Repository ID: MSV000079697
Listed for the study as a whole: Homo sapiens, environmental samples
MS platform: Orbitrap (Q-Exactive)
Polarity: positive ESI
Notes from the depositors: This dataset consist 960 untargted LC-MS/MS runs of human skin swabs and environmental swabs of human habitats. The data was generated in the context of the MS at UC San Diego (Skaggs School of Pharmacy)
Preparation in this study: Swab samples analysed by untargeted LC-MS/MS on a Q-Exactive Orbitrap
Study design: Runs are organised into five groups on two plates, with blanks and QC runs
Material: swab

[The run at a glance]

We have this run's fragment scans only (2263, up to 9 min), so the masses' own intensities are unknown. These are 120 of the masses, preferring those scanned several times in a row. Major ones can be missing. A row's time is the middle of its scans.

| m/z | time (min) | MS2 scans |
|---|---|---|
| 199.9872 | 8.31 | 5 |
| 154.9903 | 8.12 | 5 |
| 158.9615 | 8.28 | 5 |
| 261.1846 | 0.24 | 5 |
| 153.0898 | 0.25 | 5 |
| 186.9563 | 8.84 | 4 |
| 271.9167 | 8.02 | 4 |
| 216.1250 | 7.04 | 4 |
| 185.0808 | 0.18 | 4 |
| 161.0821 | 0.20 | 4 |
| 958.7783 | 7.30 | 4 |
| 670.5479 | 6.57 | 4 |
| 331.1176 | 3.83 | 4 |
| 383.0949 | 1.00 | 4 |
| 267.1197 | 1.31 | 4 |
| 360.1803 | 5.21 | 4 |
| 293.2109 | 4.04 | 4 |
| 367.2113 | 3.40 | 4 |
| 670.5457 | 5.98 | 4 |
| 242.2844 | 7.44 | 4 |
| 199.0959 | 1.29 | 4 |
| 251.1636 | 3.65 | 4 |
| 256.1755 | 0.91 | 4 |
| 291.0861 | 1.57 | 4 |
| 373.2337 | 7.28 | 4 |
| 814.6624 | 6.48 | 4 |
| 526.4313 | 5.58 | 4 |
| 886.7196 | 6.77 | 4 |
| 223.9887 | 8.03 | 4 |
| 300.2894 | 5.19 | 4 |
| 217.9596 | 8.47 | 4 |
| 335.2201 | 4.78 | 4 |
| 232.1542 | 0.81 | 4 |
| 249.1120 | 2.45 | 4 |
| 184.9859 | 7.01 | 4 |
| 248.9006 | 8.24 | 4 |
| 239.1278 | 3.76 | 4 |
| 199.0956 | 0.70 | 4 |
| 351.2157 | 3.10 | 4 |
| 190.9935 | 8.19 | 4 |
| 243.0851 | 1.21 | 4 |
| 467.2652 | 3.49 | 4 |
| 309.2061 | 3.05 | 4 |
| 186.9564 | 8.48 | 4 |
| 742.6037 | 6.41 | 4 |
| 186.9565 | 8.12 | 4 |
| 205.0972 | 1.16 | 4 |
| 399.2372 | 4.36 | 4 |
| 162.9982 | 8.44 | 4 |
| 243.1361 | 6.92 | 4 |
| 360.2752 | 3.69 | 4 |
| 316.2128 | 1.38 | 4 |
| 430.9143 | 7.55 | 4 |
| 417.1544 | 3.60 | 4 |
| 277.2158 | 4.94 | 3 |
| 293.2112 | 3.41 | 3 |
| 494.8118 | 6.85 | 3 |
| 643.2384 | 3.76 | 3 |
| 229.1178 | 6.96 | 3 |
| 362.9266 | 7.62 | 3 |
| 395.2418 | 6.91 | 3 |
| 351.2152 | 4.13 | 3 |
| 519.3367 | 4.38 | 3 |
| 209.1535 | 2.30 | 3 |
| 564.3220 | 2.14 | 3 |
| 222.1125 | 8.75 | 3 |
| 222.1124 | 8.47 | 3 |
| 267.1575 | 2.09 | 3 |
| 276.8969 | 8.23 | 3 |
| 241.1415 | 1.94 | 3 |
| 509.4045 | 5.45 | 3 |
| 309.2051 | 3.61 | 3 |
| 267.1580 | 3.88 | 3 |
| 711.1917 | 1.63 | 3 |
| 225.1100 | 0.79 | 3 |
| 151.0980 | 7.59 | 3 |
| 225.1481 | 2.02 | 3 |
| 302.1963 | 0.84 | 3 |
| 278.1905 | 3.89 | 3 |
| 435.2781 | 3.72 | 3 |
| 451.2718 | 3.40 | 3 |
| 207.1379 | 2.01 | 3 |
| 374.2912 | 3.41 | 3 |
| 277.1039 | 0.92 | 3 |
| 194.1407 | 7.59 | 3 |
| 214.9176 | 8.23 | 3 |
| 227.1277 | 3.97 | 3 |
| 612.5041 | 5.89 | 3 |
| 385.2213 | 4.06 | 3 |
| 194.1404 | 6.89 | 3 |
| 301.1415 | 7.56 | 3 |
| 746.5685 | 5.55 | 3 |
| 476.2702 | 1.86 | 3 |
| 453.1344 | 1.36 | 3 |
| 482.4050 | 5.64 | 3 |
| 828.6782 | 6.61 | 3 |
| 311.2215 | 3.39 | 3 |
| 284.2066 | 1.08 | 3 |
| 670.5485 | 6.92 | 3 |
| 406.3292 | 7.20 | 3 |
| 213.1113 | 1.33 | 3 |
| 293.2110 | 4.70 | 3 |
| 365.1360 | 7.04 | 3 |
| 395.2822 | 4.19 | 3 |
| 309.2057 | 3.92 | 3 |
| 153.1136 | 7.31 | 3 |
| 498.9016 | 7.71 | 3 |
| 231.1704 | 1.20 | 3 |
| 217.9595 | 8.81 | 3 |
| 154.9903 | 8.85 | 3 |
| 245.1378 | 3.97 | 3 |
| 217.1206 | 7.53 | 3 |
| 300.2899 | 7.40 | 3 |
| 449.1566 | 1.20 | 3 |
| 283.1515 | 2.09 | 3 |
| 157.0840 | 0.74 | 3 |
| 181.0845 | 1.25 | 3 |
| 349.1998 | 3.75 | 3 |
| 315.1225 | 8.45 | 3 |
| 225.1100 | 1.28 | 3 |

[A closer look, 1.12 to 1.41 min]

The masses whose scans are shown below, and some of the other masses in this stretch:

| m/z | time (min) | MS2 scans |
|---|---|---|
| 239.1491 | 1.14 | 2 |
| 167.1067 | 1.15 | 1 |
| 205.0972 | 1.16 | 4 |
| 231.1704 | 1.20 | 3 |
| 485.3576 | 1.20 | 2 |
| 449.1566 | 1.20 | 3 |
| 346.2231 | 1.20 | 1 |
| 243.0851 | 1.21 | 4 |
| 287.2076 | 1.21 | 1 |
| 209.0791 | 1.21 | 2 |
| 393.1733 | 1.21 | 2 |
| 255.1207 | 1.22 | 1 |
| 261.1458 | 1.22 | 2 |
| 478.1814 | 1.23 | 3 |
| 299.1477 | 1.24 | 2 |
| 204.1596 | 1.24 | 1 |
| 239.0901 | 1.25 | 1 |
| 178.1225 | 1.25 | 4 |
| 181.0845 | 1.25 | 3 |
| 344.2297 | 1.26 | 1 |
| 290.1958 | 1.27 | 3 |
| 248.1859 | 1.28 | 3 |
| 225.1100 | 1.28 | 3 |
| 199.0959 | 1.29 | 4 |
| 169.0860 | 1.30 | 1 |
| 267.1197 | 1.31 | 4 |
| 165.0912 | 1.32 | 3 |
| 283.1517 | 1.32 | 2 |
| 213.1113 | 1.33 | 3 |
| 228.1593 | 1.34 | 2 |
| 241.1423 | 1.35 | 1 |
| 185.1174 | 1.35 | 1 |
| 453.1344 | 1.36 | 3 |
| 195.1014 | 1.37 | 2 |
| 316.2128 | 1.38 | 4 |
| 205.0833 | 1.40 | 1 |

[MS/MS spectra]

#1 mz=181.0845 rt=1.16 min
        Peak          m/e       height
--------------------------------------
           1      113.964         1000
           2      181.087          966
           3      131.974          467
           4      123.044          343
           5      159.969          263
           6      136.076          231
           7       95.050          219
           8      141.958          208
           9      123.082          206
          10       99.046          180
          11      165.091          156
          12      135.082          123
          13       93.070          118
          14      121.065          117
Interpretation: By mass alone: 123.044 C7H7O2+, 121.065 C8H9O+, 95.050 C6H7O+, 93.070 C7H9+. Formula: undetermined. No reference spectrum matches.

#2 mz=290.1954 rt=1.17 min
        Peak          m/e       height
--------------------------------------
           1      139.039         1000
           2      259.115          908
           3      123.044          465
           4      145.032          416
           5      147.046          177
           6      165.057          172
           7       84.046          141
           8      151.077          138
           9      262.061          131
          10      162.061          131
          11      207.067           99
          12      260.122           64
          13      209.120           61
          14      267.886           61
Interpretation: Best ion formula, uncertain: C14H28NO5+. A better scan would help confirm this. Some main peaks are unassigned, so the spectrum may be mixed.

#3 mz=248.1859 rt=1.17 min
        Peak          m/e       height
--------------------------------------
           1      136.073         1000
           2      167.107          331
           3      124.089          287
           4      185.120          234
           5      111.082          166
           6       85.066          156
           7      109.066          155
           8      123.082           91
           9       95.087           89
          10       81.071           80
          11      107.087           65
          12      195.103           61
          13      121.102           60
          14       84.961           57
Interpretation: Best ion formula, uncertain: C12H26NO4+.
Peak assignments: 111.082 C7H11O+; 121.102 C9H13+; 167.107 C10H15O2+

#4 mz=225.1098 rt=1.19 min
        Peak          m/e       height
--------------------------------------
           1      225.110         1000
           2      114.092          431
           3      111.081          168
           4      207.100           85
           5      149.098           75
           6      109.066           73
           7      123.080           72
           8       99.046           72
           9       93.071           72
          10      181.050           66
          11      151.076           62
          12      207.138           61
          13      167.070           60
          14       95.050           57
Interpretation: Best ion formula, uncertain: C10H18NaO4+. A better scan would help confirm this.

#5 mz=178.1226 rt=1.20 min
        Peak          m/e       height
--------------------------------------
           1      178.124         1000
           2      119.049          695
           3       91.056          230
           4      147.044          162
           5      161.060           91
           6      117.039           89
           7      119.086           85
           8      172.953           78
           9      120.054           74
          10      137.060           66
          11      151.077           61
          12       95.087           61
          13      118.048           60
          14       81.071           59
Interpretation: Ion formula C11H16NO+; adduct and structure open. A better scan would help confirm this.
Peak assignments: 119.049 C8H7O+; 119.086 C9H11+; 178.124 precursor

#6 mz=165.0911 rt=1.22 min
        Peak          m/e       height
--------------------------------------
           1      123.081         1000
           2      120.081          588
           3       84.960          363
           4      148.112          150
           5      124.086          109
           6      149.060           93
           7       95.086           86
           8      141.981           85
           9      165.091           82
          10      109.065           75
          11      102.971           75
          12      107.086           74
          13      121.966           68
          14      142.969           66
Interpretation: Neutral losses: C2H2O to 123.081. By mass alone: 123.081 C8H11O+, 120.081 C8H10N+, 109.065 C7H9O+, 107.086 C8H11+, 95.086 C7H11+. Formula: undetermined. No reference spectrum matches.

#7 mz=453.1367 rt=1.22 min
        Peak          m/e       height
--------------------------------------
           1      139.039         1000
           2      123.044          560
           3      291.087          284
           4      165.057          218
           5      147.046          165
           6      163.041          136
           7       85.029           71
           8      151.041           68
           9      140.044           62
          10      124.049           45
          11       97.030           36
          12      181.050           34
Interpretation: [M+H]+ of C21H24O11; a weak lead is Catechin 7-O-glucopyranoside, OCC1OC(Oc2cc(O)c3c(c2)OC(c2ccc(O)c(O)c2)C(O)C3)C(O)C(O)C1O or something close to it.
Peak assignments: 85.029 C4H5O2+; 123.044 C7H7O2+; 139.039 C7H7O3+; 291.087 C15H15O6+

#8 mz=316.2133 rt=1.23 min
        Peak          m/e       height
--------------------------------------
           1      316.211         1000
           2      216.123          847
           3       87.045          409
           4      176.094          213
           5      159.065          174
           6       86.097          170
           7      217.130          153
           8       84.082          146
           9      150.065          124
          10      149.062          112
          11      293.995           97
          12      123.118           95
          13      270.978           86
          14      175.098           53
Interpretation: Ion C16H30NO5+, likely [M+H]+ of C16H29NO5; structure open. A better scan would help confirm this.
Peak assignments: 86.097 C5H12N+; 87.045 C4H7O2+; 159.065 C7H11O4+; 216.123 C10H18NO4+; 316.211 precursor
Chance of each structure for C16H29NO5 [M+H]+: 40% COC(=O)CCC(=O)OCCN1C(C)(C)CC(O)CC1(C)C; 5% C=C(CC(=O)OC)OOCCN1C(C)(C)CC(O)CC1(C)C; 3% COC(=O)CCC(=O)OCCN1C(C)(C)CCC(O)C1(C)C; 52% something else

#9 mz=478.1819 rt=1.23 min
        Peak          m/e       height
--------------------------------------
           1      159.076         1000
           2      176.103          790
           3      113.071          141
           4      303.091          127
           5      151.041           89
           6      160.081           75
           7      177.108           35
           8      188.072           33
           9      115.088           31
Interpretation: By mass alone: 159.076 C6H11N2O3+, 113.071 C5H9N2O+. Formula: undetermined. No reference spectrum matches.

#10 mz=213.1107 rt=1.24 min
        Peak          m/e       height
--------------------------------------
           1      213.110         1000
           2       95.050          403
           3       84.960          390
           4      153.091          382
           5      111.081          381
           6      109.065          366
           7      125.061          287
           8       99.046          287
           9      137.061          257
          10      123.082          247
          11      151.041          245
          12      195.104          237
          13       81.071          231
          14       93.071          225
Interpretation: Best ion formula, uncertain: C9H18NaO4+. This spectrum alone may not be enough to confirm it.

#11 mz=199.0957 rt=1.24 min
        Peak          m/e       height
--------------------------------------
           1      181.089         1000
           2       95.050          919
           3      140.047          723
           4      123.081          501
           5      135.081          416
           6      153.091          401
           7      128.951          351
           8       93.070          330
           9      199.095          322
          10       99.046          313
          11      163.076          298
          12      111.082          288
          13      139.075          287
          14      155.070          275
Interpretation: Ion C10H15O4+, likely [M+H]+ of C10H14O4; structure open.
Peak assignments: 93.070 C7H9+; 95.050 C6H7O+; 123.081 C8H11O+; 135.081 C9H11O+; 139.075 C8H11O2+; 140.047 C7H8O3+•; 153.091 C9H13O2+; 155.070 C8H11O3+; 163.076 C10H11O2+; 199.095 precursor

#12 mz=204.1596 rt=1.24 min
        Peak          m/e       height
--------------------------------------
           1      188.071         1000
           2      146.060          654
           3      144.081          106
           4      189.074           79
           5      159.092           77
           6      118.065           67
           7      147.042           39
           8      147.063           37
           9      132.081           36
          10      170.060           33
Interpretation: Best ion formula, uncertain: C10H22NO3+. A better scan would help confirm this. Some main peaks are unassigned, so the spectrum may be mixed.

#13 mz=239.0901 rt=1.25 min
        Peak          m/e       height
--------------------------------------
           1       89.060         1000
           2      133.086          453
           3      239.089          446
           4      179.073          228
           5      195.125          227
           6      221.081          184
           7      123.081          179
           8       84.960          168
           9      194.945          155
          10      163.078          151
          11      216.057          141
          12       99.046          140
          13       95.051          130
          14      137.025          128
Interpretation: Best ion formula, uncertain: C12H15O5+. A better scan would help confirm this.

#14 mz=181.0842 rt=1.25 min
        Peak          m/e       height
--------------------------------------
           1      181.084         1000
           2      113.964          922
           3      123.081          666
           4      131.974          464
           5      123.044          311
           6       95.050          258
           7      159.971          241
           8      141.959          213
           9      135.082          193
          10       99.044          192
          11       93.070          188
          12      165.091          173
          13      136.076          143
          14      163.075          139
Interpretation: Best ion formula, uncertain: C8H14NaO3+. This spectrum alone may not be enough to confirm it.

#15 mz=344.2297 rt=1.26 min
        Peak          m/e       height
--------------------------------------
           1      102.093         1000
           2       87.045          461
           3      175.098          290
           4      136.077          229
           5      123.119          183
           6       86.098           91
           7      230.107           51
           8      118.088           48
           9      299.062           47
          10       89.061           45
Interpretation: Best ion formula, uncertain: C14H34NO8+. A better scan would help confirm this. Some main peaks are unassigned, so the spectrum may be mixed.

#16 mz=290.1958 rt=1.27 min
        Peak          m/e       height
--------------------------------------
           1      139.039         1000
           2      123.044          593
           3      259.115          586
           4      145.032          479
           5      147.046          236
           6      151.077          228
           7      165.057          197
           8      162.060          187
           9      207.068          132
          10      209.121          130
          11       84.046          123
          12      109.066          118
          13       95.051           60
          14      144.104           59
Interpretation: Best ion formula, uncertain: C14H28NO5+. A better scan would help confirm this. Some main peaks are unassigned, so the spectrum may be mixed.

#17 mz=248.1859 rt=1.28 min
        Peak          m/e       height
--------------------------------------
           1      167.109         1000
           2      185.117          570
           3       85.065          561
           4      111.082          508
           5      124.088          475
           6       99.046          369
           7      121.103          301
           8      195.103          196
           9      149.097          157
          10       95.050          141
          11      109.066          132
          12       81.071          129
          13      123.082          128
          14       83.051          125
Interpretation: Best ion formula, uncertain: C12H26NO4+. A better scan would help confirm this.

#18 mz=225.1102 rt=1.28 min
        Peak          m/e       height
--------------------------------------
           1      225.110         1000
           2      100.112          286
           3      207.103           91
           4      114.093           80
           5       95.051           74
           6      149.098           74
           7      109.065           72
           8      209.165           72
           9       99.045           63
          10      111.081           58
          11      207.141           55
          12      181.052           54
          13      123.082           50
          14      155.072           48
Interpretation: Best ion formula, uncertain: C10H18NaO4+. A better scan would help confirm this.

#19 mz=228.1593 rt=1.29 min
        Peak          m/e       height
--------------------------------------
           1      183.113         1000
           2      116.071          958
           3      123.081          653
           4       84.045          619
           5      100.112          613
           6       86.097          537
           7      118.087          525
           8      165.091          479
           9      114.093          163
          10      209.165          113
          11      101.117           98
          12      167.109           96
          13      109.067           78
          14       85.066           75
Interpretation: Ion C12H22NO3+, likely [M+H]+ of C12H21NO3; structure open.
Peak assignments: 84.045 C4H6NO+; 86.097 C5H12N+; 100.112 C6H14N+; 116.071 C5H10NO2+; 118.087 C5H12NO2+; 123.081 C8H11O+; 165.091 C10H13O2+

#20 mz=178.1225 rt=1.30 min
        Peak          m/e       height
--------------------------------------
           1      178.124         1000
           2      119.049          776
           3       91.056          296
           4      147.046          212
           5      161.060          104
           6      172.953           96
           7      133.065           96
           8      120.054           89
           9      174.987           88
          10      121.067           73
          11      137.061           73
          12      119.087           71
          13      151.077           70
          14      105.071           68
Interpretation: Ion formula C11H16NO+; adduct and structure open.

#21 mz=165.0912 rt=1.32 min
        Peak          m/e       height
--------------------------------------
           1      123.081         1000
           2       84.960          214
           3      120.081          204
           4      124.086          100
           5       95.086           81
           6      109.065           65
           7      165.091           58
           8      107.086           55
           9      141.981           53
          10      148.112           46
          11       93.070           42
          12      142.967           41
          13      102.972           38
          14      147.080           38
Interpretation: Neutral losses: C2H2O to 123.081. Tentative formulas, best first: C10H13O2+ 0.80. If C10H13O2+: fragment formulas: 123.081 C8H11O+, 109.065 C7H9O+, 107.086 C8H11+, 95.086 C7H11+, 93.070 C7H9+. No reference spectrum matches.

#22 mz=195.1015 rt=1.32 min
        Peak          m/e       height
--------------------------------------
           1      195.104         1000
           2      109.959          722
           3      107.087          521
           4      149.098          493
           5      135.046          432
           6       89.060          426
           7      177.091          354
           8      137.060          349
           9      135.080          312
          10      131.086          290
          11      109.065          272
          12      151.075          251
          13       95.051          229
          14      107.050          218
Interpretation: Neutral losses: H2O to 177.091, C2H4O2 to 135.080, CH2O2 + H2O to 131.086. By mass alone: 131.086 C10H11+, 109.065 C7H9O+, 107.050 C7H7O+, 89.060 C4H9O2+. Formula: undetermined. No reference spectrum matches.

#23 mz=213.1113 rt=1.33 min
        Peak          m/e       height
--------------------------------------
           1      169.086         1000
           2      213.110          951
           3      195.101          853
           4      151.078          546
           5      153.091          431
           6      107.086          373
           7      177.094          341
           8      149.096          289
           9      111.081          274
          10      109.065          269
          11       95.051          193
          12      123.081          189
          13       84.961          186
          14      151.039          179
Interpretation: Neutral losses: H2O to 195.101, C2H4O2 to 153.091, CH2O2 + H2O to 149.096. By mass alone: 149.096 C10H13O+, 123.081 C8H11O+, 111.081 C7H11O+, 109.065 C7H9O+, 107.086 C8H11+. Formula: undetermined. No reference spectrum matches.

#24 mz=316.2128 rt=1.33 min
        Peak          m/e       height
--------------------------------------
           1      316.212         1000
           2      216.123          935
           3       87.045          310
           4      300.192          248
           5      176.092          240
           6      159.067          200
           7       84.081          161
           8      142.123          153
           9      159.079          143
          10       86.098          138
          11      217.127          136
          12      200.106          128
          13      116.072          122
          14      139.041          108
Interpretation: Ion C16H30NO5+, likely [M+H]+ of C16H29NO5; structure open. A better scan would help confirm this.
Peak assignments: 84.081 C5H10N+; 87.045 C4H7O2+; 142.123 C8H16NO+; 176.092 C7H14NO4+; 216.123 C10H18NO4+; 316.212 precursor
Chance of each structure for C16H29NO5 [M+H]+: 31% COC(=O)CCC(=O)OCCN1C(C)(C)CC(O)CC1(C)C; 14% C=C(CC(=O)OC)OOCCN1C(C)(C)CC(O)CC1(C)C; 3% COC(=O)CCC(=O)OCCN1C(C)(C)CCC(O)C1(C)C; 52% something else

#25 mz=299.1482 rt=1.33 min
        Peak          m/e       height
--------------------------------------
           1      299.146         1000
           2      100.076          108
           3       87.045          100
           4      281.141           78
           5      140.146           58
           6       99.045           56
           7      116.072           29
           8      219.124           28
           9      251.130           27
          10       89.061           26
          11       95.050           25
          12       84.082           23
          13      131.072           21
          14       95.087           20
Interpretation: By mass alone: 100.076 C5H10NO+. Formula: undetermined. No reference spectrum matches.

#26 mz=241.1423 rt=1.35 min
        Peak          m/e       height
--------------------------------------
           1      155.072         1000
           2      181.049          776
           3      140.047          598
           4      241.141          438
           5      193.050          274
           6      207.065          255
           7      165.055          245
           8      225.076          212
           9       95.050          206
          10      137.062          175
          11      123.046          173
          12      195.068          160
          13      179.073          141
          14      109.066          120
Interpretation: Best ion formula, uncertain: C13H21O4+. A better scan would help confirm this. Some main peaks are unassigned, so the spectrum may be mixed.

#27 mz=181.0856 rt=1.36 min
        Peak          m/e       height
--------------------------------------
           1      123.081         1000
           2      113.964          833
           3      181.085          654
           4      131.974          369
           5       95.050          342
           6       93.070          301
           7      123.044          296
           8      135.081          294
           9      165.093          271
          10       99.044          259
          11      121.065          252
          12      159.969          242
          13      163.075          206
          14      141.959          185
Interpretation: Best ion formula, uncertain: C10H13O3+.
Peak assignments: 93.070 C7H9+; 95.050 C6H7O+; 99.044 C5H7O2+; 121.065 C8H9O+; 123.044 C7H7O2+; 123.081 C8H11O+; 135.081 C9H11O+; 163.075 C10H11O2+; 181.085 precursor

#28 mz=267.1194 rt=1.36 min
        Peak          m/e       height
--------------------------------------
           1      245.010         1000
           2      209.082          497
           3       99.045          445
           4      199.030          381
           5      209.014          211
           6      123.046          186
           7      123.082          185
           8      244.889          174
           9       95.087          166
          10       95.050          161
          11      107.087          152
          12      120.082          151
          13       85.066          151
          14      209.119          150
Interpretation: Formula: undetermined. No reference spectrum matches.

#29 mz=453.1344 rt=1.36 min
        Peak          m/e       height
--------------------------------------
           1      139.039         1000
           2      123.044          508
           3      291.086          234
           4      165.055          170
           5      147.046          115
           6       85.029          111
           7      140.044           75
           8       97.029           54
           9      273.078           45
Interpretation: By mass alone: 123.044 C7H7O2+, 85.029 C4H5O2+. Formula: undetermined. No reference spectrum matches.

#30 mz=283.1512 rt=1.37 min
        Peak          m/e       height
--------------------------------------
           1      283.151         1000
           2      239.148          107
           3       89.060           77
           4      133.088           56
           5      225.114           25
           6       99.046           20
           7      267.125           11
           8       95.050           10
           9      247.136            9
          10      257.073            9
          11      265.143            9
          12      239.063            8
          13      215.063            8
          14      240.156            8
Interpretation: Best ion formula, uncertain: C13H24NaO5+.

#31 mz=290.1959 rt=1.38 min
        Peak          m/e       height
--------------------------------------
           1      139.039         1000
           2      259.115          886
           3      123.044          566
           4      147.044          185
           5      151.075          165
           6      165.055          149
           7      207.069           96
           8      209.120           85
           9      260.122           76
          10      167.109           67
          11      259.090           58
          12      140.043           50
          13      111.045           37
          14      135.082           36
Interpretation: Best ion formula, uncertain: C14H28NO5+. This spectrum alone may not be enough to confirm it.
Peak assignments: 123.044 C7H7O2+; 139.039 C7H7O3+; 147.044 C9H7O2+; 151.075 C9H11O2+

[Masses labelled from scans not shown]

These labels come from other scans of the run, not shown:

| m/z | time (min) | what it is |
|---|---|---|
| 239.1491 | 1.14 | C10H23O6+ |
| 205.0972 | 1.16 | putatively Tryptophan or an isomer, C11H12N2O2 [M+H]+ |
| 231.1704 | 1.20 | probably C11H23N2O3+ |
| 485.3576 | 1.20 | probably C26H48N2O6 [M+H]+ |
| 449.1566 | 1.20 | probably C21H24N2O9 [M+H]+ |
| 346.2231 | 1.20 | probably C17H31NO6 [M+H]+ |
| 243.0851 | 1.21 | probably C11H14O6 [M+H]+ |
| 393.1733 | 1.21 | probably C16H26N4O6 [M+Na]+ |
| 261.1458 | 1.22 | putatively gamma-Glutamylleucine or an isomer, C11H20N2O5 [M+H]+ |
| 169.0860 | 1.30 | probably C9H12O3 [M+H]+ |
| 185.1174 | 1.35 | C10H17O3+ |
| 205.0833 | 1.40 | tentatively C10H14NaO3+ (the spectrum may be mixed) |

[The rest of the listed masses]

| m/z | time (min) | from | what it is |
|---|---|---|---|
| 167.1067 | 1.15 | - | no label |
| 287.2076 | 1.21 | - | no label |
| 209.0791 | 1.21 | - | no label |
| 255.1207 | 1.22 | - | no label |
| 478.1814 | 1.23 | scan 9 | no label |
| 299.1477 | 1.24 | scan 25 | no label |
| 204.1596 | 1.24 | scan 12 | tentatively C10H22NO3+ (the spectrum may be mixed) |
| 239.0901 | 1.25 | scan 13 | tentatively C12H15O5+ |
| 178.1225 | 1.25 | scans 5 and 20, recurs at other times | probably C11H16NO+ (perhaps background, or a peak's tail) |
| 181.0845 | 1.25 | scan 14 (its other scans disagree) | tentatively C8H14NaO3+ |
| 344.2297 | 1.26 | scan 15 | tentatively C14H34NO8+ (the spectrum may be mixed) |
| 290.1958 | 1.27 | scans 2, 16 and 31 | tentatively C14H28NO5+ (the spectrum may be mixed) |
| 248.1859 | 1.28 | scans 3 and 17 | tentatively C12H26NO4+ |
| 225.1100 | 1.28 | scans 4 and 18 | tentatively C10H18NaO4+ |
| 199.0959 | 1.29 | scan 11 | probably C10H14O4 [M+H]+ |
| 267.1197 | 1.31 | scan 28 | no label |
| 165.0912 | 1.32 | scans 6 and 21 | no label |
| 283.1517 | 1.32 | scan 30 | tentatively C13H24NaO5+ |
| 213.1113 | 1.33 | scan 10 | tentatively C9H18NaO4+ |
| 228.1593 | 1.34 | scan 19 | probably C12H21NO3 [M+H]+ |
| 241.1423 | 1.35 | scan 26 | tentatively C13H21O4+ (the spectrum may be mixed) |
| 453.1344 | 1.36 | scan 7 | tentatively Catechin 7-O-glucopyranoside or an isomer, C21H24O11 [M+H]+ |
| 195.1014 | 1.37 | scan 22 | no label |
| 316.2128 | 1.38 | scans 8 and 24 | probably C16H29NO5 [M+H]+ |